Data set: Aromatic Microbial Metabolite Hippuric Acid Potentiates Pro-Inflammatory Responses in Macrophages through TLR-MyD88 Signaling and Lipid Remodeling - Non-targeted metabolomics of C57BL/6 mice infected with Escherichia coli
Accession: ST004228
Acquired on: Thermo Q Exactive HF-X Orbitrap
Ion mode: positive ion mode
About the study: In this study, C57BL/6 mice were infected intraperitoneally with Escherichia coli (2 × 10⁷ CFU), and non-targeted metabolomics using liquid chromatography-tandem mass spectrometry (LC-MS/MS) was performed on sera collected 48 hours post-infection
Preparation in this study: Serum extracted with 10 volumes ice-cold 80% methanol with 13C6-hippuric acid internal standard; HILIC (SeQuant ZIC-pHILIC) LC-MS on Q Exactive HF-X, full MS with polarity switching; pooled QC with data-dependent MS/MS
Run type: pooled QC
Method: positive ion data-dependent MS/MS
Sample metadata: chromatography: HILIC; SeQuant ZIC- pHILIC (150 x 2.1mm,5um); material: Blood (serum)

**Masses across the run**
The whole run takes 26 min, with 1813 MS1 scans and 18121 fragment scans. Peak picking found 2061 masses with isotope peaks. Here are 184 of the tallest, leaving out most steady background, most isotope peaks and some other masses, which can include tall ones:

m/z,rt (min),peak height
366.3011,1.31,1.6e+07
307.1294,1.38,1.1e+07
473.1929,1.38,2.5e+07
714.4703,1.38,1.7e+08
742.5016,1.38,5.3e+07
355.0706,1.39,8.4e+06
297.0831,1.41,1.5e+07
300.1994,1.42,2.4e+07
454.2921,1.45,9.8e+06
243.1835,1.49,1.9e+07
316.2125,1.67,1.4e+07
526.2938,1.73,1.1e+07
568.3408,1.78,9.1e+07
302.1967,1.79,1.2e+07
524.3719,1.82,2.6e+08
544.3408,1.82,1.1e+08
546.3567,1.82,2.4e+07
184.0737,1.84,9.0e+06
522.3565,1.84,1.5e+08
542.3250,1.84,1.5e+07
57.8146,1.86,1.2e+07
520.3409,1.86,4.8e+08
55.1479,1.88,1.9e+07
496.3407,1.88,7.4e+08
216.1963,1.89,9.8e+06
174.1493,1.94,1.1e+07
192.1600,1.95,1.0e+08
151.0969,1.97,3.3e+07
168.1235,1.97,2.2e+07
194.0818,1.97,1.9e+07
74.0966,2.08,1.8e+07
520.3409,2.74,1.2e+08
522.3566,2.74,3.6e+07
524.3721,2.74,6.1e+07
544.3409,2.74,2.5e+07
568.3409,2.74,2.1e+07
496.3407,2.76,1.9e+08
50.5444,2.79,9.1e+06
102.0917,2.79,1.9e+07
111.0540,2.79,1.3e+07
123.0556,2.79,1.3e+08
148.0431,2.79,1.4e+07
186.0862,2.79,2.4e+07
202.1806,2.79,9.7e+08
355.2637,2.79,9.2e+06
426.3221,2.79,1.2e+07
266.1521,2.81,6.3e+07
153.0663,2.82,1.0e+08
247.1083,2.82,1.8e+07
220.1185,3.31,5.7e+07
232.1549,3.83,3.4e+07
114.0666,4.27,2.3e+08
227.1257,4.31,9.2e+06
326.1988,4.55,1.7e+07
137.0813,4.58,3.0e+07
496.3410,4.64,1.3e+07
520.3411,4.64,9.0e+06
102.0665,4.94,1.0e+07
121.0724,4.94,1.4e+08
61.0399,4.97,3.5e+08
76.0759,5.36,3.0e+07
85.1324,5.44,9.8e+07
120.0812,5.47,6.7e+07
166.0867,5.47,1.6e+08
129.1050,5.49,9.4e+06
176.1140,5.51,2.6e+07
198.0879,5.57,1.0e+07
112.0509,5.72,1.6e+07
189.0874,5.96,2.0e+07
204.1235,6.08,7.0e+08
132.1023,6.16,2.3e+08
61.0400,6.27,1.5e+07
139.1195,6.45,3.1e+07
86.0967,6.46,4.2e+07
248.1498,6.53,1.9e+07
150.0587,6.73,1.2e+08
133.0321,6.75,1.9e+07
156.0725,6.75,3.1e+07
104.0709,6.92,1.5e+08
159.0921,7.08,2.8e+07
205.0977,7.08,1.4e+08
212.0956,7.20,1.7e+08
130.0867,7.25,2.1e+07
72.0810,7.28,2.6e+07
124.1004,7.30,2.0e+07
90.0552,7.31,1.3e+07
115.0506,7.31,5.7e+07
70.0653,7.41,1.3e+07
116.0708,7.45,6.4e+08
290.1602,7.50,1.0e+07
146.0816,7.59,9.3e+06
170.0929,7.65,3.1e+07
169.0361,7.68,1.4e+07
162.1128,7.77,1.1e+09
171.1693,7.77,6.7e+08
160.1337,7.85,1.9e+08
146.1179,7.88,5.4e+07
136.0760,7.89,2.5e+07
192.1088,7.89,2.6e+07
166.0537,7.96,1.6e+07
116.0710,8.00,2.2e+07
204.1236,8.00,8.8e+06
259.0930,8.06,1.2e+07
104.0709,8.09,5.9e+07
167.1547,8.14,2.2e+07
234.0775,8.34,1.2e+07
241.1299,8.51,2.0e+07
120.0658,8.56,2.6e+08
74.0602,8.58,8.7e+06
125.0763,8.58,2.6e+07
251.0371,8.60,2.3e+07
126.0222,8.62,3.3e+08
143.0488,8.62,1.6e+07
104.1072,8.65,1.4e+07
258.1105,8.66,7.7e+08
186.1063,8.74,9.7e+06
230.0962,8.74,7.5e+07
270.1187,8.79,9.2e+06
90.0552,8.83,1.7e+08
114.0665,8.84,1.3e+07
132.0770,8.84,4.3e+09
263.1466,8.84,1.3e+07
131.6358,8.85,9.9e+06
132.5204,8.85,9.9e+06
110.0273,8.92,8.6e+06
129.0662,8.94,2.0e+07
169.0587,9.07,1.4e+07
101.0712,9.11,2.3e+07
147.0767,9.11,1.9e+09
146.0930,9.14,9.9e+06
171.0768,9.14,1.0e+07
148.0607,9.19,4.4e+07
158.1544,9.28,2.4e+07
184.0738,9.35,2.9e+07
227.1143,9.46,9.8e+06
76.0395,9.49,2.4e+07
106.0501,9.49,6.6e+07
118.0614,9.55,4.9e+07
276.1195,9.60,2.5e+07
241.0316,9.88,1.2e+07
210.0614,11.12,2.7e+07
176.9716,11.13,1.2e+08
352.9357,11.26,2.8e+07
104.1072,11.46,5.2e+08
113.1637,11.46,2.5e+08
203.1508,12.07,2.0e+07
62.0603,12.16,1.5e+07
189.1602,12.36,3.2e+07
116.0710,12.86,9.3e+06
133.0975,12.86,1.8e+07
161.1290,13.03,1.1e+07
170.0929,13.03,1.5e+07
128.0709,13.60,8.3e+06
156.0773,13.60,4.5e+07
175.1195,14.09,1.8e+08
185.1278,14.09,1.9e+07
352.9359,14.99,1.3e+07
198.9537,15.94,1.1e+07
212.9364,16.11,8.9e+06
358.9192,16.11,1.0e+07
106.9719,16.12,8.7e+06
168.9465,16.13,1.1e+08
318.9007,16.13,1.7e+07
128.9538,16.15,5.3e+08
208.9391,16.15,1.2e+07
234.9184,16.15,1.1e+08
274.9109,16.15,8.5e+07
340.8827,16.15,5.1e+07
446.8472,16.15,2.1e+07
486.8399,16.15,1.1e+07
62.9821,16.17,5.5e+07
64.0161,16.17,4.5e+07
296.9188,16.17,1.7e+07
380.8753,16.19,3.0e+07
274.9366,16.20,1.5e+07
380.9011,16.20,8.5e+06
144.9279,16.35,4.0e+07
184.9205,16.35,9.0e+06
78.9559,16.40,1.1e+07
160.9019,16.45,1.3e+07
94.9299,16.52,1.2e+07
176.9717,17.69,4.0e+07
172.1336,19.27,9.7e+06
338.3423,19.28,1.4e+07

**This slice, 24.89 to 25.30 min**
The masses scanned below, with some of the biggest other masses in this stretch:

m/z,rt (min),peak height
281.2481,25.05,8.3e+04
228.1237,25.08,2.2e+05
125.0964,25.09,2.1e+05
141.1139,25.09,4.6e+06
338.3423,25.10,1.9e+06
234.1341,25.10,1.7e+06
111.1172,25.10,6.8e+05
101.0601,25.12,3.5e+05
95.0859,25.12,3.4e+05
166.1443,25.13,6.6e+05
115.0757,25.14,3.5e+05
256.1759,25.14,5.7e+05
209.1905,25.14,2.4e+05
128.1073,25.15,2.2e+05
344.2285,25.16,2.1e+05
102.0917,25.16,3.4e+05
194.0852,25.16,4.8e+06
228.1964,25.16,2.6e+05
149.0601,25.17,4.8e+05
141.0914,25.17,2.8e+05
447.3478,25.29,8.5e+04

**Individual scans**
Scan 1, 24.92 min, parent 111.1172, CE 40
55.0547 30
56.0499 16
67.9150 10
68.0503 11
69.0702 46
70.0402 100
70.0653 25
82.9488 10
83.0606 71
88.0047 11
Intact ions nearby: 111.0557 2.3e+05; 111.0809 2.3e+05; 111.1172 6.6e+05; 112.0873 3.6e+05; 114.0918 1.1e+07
Neutral losses: C3H6 to 69.0702. Low-mass fragments fit 69.0702 C5H9+, 55.0547 C4H7+. The spectrum may be mixed.

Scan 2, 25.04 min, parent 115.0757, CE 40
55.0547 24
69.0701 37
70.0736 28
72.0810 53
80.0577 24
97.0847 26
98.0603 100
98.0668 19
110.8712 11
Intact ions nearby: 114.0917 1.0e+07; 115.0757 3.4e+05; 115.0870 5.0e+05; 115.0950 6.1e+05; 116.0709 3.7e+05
Likely formula C6H10O2 ([M+H]+, ion C6H11O2+). The spectrum may be mixed.

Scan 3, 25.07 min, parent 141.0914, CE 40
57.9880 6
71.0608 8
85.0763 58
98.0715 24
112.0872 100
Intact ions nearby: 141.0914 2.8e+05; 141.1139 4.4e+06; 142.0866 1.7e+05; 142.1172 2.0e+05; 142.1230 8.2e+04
Likely formula C8H12O2 ([M+H]+, ion C8H13O2+). The spectrum may be mixed.

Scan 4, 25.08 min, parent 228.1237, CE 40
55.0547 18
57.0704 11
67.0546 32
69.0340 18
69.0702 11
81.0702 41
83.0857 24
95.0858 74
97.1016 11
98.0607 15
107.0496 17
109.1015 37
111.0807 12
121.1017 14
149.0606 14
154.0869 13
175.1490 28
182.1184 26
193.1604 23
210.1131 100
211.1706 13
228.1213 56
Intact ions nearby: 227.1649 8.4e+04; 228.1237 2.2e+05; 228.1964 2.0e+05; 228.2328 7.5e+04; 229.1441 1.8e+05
The ion is C11H18NO4+.
Peak formulas, by exact mass: 228.1213 C11H18NO4+ precursor | 210.1131 C11H16NO3+ (loss of H2O) | 182.1184 C10H16NO2+ (loss of CH2O2) | 154.0869 C8H12NO2+ (loss of C3H6O2) | 149.0606 C9H9O2+ | 121.1017 C9H13+ | 111.0807 C7H11O+ | 109.1015 C8H13+ | 107.0496 C7H7O+ | 98.0607 C5H8NO+ | 97.1016 C7H13+ | 95.0858 C7H11+ | 83.0857 C6H11+ | 81.0702 C6H9+ | 69.0702 C5H9+ | 69.0340 C4H5O+ | 67.0546 C5H7+ | 57.0704 C4H9+ | 55.0547 C4H7+

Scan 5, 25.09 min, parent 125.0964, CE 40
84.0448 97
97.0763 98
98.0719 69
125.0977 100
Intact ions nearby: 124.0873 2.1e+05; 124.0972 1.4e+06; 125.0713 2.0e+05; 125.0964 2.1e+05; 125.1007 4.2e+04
Ion formula probably C8H13O+. The spectrum may be mixed.

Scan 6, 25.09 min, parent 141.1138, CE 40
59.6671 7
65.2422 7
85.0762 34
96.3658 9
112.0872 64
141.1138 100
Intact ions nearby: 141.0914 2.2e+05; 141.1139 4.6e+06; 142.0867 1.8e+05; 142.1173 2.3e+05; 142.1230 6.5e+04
[M+H]+ of C6H12N4; probably Methenamine, C1N2CN3CN1CN(C2)C3 or a near isomer.
Peak formulas, by exact mass: 141.1138 C6H13N4+ precursor | 112.0872 C5H10N3+ (loss of CH3N) | 85.0762 C4H9N2+ (loss of C2H4N2)
Ranked candidates for C6H12N4 [M+H]+: Methenamine, C1N2CN3CN1CN(C2)C3: 38% | 1,3,5-triazatricyclo[3.3.1.03,7]nonan-7-amine, NC12CN3CN(CN1C3)C2: 3% | something else: 59%

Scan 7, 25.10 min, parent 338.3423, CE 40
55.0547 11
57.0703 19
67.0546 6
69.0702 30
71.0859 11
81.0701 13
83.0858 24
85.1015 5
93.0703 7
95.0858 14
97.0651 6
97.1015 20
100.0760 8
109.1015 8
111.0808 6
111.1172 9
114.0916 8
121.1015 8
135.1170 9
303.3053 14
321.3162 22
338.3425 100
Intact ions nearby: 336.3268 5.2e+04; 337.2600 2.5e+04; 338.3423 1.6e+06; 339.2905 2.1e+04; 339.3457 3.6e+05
Likely formula C22H43NO ([M+H]+, ion C22H44NO+). Class: Fatty Acyls.
Peak formulas, by exact mass: 338.3425 C22H44NO+ precursor | 321.3162 C22H41O+ (loss of NH3) | 303.3053 C22H39+ (loss of H2O + NH3) | 135.1170 C10H15+ | 121.1015 C9H13+ | 114.0916 C6H12NO+ | 111.1172 C8H15+ | 111.0808 C7H11O+ | 109.1015 C8H13+ | 100.0760 C5H10NO+ | 97.1015 C7H13+ | 97.0651 C6H9O+ | 95.0858 C7H11+ | 93.0703 C7H9+ | 85.1015 C6H13+ | 83.0858 C6H11+ | 81.0701 C6H9+ | 71.0859 C5H11+ | 69.0702 C5H9+ | 67.0546 C5H7+ | 57.0703 C4H9+ | 55.0547 C4H7+

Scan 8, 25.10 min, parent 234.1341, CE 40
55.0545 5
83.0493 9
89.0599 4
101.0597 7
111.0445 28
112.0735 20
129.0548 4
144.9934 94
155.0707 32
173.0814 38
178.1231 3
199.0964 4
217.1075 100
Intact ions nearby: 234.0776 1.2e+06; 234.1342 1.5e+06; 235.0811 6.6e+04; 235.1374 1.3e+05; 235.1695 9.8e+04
[M+NH4]+ of C10H16O5; probably Lactone G (AA-DEG), O=C1CCCCC(=O)OCCOCCO1 or a near isomer.
Peak formulas, by exact mass: 217.1075 C10H17O5+ (loss of NH3) | 199.0964 C10H15O4+ (loss of H2O + NH3) | 173.0814 C8H13O4+ (loss of C2H7NO) | 155.0707 C8H11O3+ | 129.0548 C6H9O3+ | 111.0445 C6H7O2+ | 101.0597 C5H9O2+ | 89.0599 C4H9O2+ | 83.0493 C5H7O+ | 55.0545 C4H7+
Ranked candidates for C10H16O5 [M+NH4]+: Lactone G (AA-DEG), O=C1CCCCC(=O)OCCOCCO1: 39% | 9,10-dimethyl-1,4,7-trioxacycloundecane-8,11-dione, CC1C(=O)OCCOCCOC(=O)C1C: 3% | something else: 58%

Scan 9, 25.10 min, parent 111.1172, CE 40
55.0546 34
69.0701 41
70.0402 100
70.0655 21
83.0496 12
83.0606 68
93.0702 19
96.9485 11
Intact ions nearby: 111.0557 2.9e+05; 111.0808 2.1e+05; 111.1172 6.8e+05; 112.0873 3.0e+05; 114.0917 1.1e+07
Neutral losses: C3H6 to 69.0701, C4H8 to 55.0546. Low-mass fragments fit 69.0701 C5H9+, 55.0546 C4H7+. The spectrum may be mixed.

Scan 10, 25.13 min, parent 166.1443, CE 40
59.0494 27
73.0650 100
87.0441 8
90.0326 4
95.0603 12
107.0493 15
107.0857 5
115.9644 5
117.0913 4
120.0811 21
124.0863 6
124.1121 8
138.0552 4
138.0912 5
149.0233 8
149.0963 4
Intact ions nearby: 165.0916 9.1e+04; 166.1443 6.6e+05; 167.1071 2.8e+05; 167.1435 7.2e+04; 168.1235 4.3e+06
Likely formula C7H16O3 ([M+NH4]+, ion C7H20NO3+). Class: Organooxygen compounds.
Peak formulas, by exact mass: 117.0913 C6H13O2+ | 87.0441 C4H7O2+ | 73.0650 C4H9O+ | 59.0494 C3H7O+
Ranked candidates for C7H16O3 [M+NH4]+: 1-(1-methoxypropan-2-yloxy)propan-2-ol, COCC(C)OCC(C)O: 14% | 1-(2-methoxypropoxy)propan-2-ol, COC(C)COCC(C)O: 4% | 2-(1-methoxypropan-2-yloxy)propan-1-ol, COCC(C)OC(C)CO: 4% | 1-ethoxy-2-(2-methoxyethoxy)ethane, CCOCCOCCOC: 3% | something else: 75%

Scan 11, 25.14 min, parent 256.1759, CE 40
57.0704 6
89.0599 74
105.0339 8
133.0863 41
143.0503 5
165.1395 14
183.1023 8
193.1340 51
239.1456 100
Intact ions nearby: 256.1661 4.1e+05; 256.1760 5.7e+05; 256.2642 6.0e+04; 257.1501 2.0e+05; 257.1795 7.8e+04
Ion formula probably C10H26NO6+. The call may need more than this one scan.

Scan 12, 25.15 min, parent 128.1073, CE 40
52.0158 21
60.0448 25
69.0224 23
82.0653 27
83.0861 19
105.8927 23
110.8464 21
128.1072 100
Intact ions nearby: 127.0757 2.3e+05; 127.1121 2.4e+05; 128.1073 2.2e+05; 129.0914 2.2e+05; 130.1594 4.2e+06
Likely formula C7H13NO ([M+H]+, ion C7H14NO+). The spectrum may be mixed.

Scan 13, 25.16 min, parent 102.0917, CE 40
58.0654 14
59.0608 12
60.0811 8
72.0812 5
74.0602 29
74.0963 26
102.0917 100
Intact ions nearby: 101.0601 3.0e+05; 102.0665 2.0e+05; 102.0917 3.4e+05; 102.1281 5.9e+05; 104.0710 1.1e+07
The ion is C5H12NO+.
Peak formulas, by exact mass: 102.0917 C5H12NO+ precursor | 74.0963 C4H12N+ (loss of CO) | 74.0602 C3H8NO+ (loss of C2H4) | 72.0812 C4H10N+ (loss of CH2O) | 60.0811 C3H10N+ (loss of C2H2O) | 58.0654 C3H8N+ (loss of C2H4O)

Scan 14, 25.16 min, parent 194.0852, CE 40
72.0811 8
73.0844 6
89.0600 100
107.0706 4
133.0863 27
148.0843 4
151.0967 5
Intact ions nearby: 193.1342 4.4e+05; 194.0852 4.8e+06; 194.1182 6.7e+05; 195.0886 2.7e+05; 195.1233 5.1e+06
The ion is C7H16NO3S+.
Peak formulas, by exact mass: 133.0863 C6H13O3+ (loss of CH3NS) | 107.0706 C4H11O3+ (loss of C3H5NS) | 89.0600 C4H9O2+ | 72.0811 C4H10N+

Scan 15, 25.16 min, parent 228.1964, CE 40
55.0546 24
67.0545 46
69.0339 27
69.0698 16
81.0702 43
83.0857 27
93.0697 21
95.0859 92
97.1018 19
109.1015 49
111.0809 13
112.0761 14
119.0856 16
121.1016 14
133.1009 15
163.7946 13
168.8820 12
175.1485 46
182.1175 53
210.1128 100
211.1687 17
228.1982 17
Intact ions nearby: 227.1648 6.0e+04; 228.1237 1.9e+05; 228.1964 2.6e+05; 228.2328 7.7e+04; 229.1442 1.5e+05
Likely formula C13H25NO2 ([M+H]+, ion C13H26NO2+). The spectrum may be mixed.
Peak formulas, by exact mass: 228.1982 C13H26NO2+ precursor | 175.1485 C13H19+ (loss of 2 H2O + NH3) | 133.1009 C10H13+ | 121.1016 C9H13+ | 119.0856 C9H11+ | 112.0761 C6H10NO+ | 111.0809 C7H11O+ | 109.1015 C8H13+ | 97.1018 C7H13+ | 95.0859 C7H11+ | 93.0697 C7H9+ | 83.0857 C6H11+ | 81.0702 C6H9+ | 69.0698 C5H9+ | 69.0339 C4H5O+ | 67.0545 C5H7+ | 55.0546 C4H7+

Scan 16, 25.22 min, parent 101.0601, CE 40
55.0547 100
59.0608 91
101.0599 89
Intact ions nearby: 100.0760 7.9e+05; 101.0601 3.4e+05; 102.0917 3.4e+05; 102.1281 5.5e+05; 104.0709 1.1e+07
Likely formula C5H8O2 ([M+H]+, ion C5H9O2+).
Peak formulas, by exact mass: 101.0599 C5H9O2+ precursor | 55.0547 C4H7+ (loss of CH2O2)
Ranked candidates for C5H8O2 [M+H]+: Glutaraldehyde, O=CCCCC=O: 12% | Acetylacetone, CC(=O)CC(C)=O: 5% | Tiglic acid, CC=C(C)C(=O)O: 5% | Allyl acetate, C=CCOC(C)=O: 4% | 2(3H)-Furanone, dihydro-3-methyl-, (R)-, CC1CCOC1=O: 4% | something else: 70%

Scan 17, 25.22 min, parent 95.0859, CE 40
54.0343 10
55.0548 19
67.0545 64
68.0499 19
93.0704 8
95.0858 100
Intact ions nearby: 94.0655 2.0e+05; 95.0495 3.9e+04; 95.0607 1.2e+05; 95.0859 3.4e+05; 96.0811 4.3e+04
The ion is C7H11+.
Peak formulas, by exact mass: 95.0858 C7H11+ precursor | 67.0545 C5H7+ (loss of C2H4) | 55.0548 C4H7+ (loss of C3H4)

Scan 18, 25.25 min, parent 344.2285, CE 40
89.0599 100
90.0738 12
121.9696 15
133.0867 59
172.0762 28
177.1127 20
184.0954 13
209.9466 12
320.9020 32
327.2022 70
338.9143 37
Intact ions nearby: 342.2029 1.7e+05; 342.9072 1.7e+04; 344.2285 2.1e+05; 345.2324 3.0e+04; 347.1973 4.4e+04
[M+NH4]+ of C14H30O8: heptaethylene glycol, OCCOCCOCCOCCOCCOCCOCCO, or an isomer much like it.
Peak formulas, by exact mass: 327.2022 C14H31O8+ (loss of NH3) | 177.1127 C8H17O4+ | 133.0867 C6H13O3+ | 89.0599 C4H9O2+
Ranked candidates for C14H30O8 [M+NH4]+: heptaethylene glycol, OCCOCCOCCOCCOCCOCCOCCO: 45% | something else: 55%

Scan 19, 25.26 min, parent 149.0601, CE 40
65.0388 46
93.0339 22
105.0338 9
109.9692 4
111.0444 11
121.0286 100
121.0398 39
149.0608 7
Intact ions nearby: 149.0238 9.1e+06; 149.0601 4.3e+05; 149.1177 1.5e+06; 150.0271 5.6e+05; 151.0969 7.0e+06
The ion is C9H9O2+.
Peak formulas, by exact mass: 149.0608 C9H9O2+ precursor | 121.0286 C7H5O2+ (loss of C2H4) | 111.0444 C6H7O2+ (loss of C3H2) | 105.0338 C7H5O+ (loss of C2H4O) | 93.0339 C6H5O+ (loss of C3H4O) | 65.0388 C5H5+ (loss of C4H4O2)
Ranked candidates for C9H10O3 [M+H-H2O]+: Ethyl salicylate, CCOC(=O)c1ccccc1O: 11% | 2-Ethoxybenzoic acid, CCOc1ccccc1C(=O)O: 3% | something else: 86%

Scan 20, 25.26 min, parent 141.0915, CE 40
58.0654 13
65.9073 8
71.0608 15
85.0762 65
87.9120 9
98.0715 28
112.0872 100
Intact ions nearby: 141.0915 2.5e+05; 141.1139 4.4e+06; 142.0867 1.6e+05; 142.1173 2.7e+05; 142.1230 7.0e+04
Likely formula C8H12O2 ([M+H]+, ion C8H13O2+). The spectrum may be mixed.

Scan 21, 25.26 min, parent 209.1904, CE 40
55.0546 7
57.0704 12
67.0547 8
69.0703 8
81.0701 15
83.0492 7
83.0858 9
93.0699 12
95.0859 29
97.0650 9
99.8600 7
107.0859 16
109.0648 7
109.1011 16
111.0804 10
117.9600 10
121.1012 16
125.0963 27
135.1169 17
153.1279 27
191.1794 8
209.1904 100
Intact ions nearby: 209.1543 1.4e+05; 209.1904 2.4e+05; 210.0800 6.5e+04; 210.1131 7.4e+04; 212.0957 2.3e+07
The ion is C14H25O+.
Peak formulas, by exact mass: 209.1904 C14H25O+ precursor | 191.1794 C14H23+ (loss of H2O) | 153.1279 C10H17O+ (loss of C4H8) | 135.1169 C10H15+ (loss of C4H10O) | 125.0963 C8H13O+ (loss of C6H12) | 121.1012 C9H13+ (loss of C5H12O) | 111.0804 C7H11O+ (loss of C7H14) | 109.1011 C8H13+ | 109.0648 C7H9O+ | 107.0859 C8H11+ | 97.0650 C6H9O+ | 95.0859 C7H11+ | 93.0699 C7H9+ | 83.0858 C6H11+ | 83.0492 C5H7O+ | 81.0701 C6H9+ | 69.0703 C5H9+ | 67.0547 C5H7+ | 57.0704 C4H9+ | 55.0546 C4H7+

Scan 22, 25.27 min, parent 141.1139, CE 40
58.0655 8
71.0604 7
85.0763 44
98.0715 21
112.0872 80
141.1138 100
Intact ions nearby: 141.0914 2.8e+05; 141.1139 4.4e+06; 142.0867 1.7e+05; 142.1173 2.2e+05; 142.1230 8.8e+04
[M+H]+ of Methenamine (C6H12N4); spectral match. C1N2CN3CN1CN(C2)C3.
Peak formulas, by exact mass: 141.1138 C6H13N4+ precursor | 112.0872 C5H10N3+ (loss of CH3N) | 98.0715 C4H8N3+ (loss of C2H5N) | 85.0763 C4H9N2+ (loss of C2H4N2) | 71.0604 C3H7N2+ (loss of C3H6N2) | 58.0655 C3H8N+ (loss of C3H5N3)

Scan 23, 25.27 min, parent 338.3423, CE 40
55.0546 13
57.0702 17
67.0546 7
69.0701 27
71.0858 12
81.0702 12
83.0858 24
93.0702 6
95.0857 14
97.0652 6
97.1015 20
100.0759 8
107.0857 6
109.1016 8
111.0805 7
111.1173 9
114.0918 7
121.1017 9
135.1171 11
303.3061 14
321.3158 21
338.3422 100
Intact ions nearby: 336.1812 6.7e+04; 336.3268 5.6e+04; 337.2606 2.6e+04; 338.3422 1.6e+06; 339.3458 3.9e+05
Likely formula C22H43NO ([M+H]+, ion C22H44NO+). Class: Fatty Acyls.
Peak formulas, by exact mass: 338.3422 C22H44NO+ precursor | 321.3158 C22H41O+ (loss of NH3) | 303.3061 C22H39+ (loss of H2O + NH3) | 135.1171 C10H15+ | 121.1017 C9H13+ | 114.0918 C6H12NO+ | 111.1173 C8H15+ | 111.0805 C7H11O+ | 109.1016 C8H13+ | 107.0857 C8H11+ | 100.0759 C5H10NO+ | 97.1015 C7H13+ | 97.0652 C6H9O+ | 95.0857 C7H11+ | 93.0702 C7H9+ | 83.0858 C6H11+ | 81.0702 C6H9+ | 71.0858 C5H11+ | 69.0701 C5H9+ | 67.0546 C5H7+ | 57.0702 C4H9+ | 55.0546 C4H7+

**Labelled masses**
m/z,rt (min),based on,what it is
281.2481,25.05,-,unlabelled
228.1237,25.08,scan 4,C11H18NO4+
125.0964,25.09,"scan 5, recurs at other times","tentatively C8H13O+ (the spectrum may be mixed) (perhaps background, or a peak's tail)"
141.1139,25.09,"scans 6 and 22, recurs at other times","likely Methenamine or an isomer, C6H12N4 [M+H]+, usually a lab contaminant (perhaps background, or a peak's tail)"
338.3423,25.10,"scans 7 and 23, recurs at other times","probably C22H43NO [M+H]+ (perhaps background, or a peak's tail)"
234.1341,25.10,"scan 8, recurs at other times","likely Lactone G (AA-DEG) or an isomer, C10H16O5 [M+NH4]+, usually a lab contaminant (perhaps background, or a peak's tail)"
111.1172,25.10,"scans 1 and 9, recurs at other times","unlabelled (perhaps background, or a peak's tail)"
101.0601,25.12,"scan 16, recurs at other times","probably C5H8O2 [M+H]+ (perhaps background, or a peak's tail)"
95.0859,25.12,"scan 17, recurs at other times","C7H11+ (perhaps background, or a peak's tail)"
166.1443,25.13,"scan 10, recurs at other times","probably C7H16O3 [M+NH4]+ (perhaps background, or a peak's tail)"
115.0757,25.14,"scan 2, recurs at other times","probably C6H10O2 [M+H]+ (the spectrum may be mixed) (perhaps background, or a peak's tail)"
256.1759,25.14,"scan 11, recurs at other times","tentatively C10H26NO6+ (perhaps background, or a peak's tail)"
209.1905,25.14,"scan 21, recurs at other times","C14H25O+ (perhaps background, or a peak's tail)"
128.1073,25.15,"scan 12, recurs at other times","probably C7H13NO [M+H]+ (the spectrum may be mixed) (perhaps background, or a peak's tail)"
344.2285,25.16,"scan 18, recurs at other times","heptaethylene glycol or an isomer, C14H30O8 [M+NH4]+, usually a lab contaminant (perhaps background, or a peak's tail)"
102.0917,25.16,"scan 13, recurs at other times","C5H12NO+ (perhaps background, or a peak's tail)"
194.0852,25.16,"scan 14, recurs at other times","C7H16NO3S+ (perhaps background, or a peak's tail)"
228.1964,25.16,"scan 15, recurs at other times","probably C13H25NO2 [M+H]+ (the spectrum may be mixed) (perhaps background, or a peak's tail)"
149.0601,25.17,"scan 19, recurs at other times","C9H9O2+ (perhaps background, or a peak's tail)"
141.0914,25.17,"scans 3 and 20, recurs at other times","probably C8H12O2 [M+H]+ (the spectrum may be mixed) (perhaps background, or a peak's tail)"
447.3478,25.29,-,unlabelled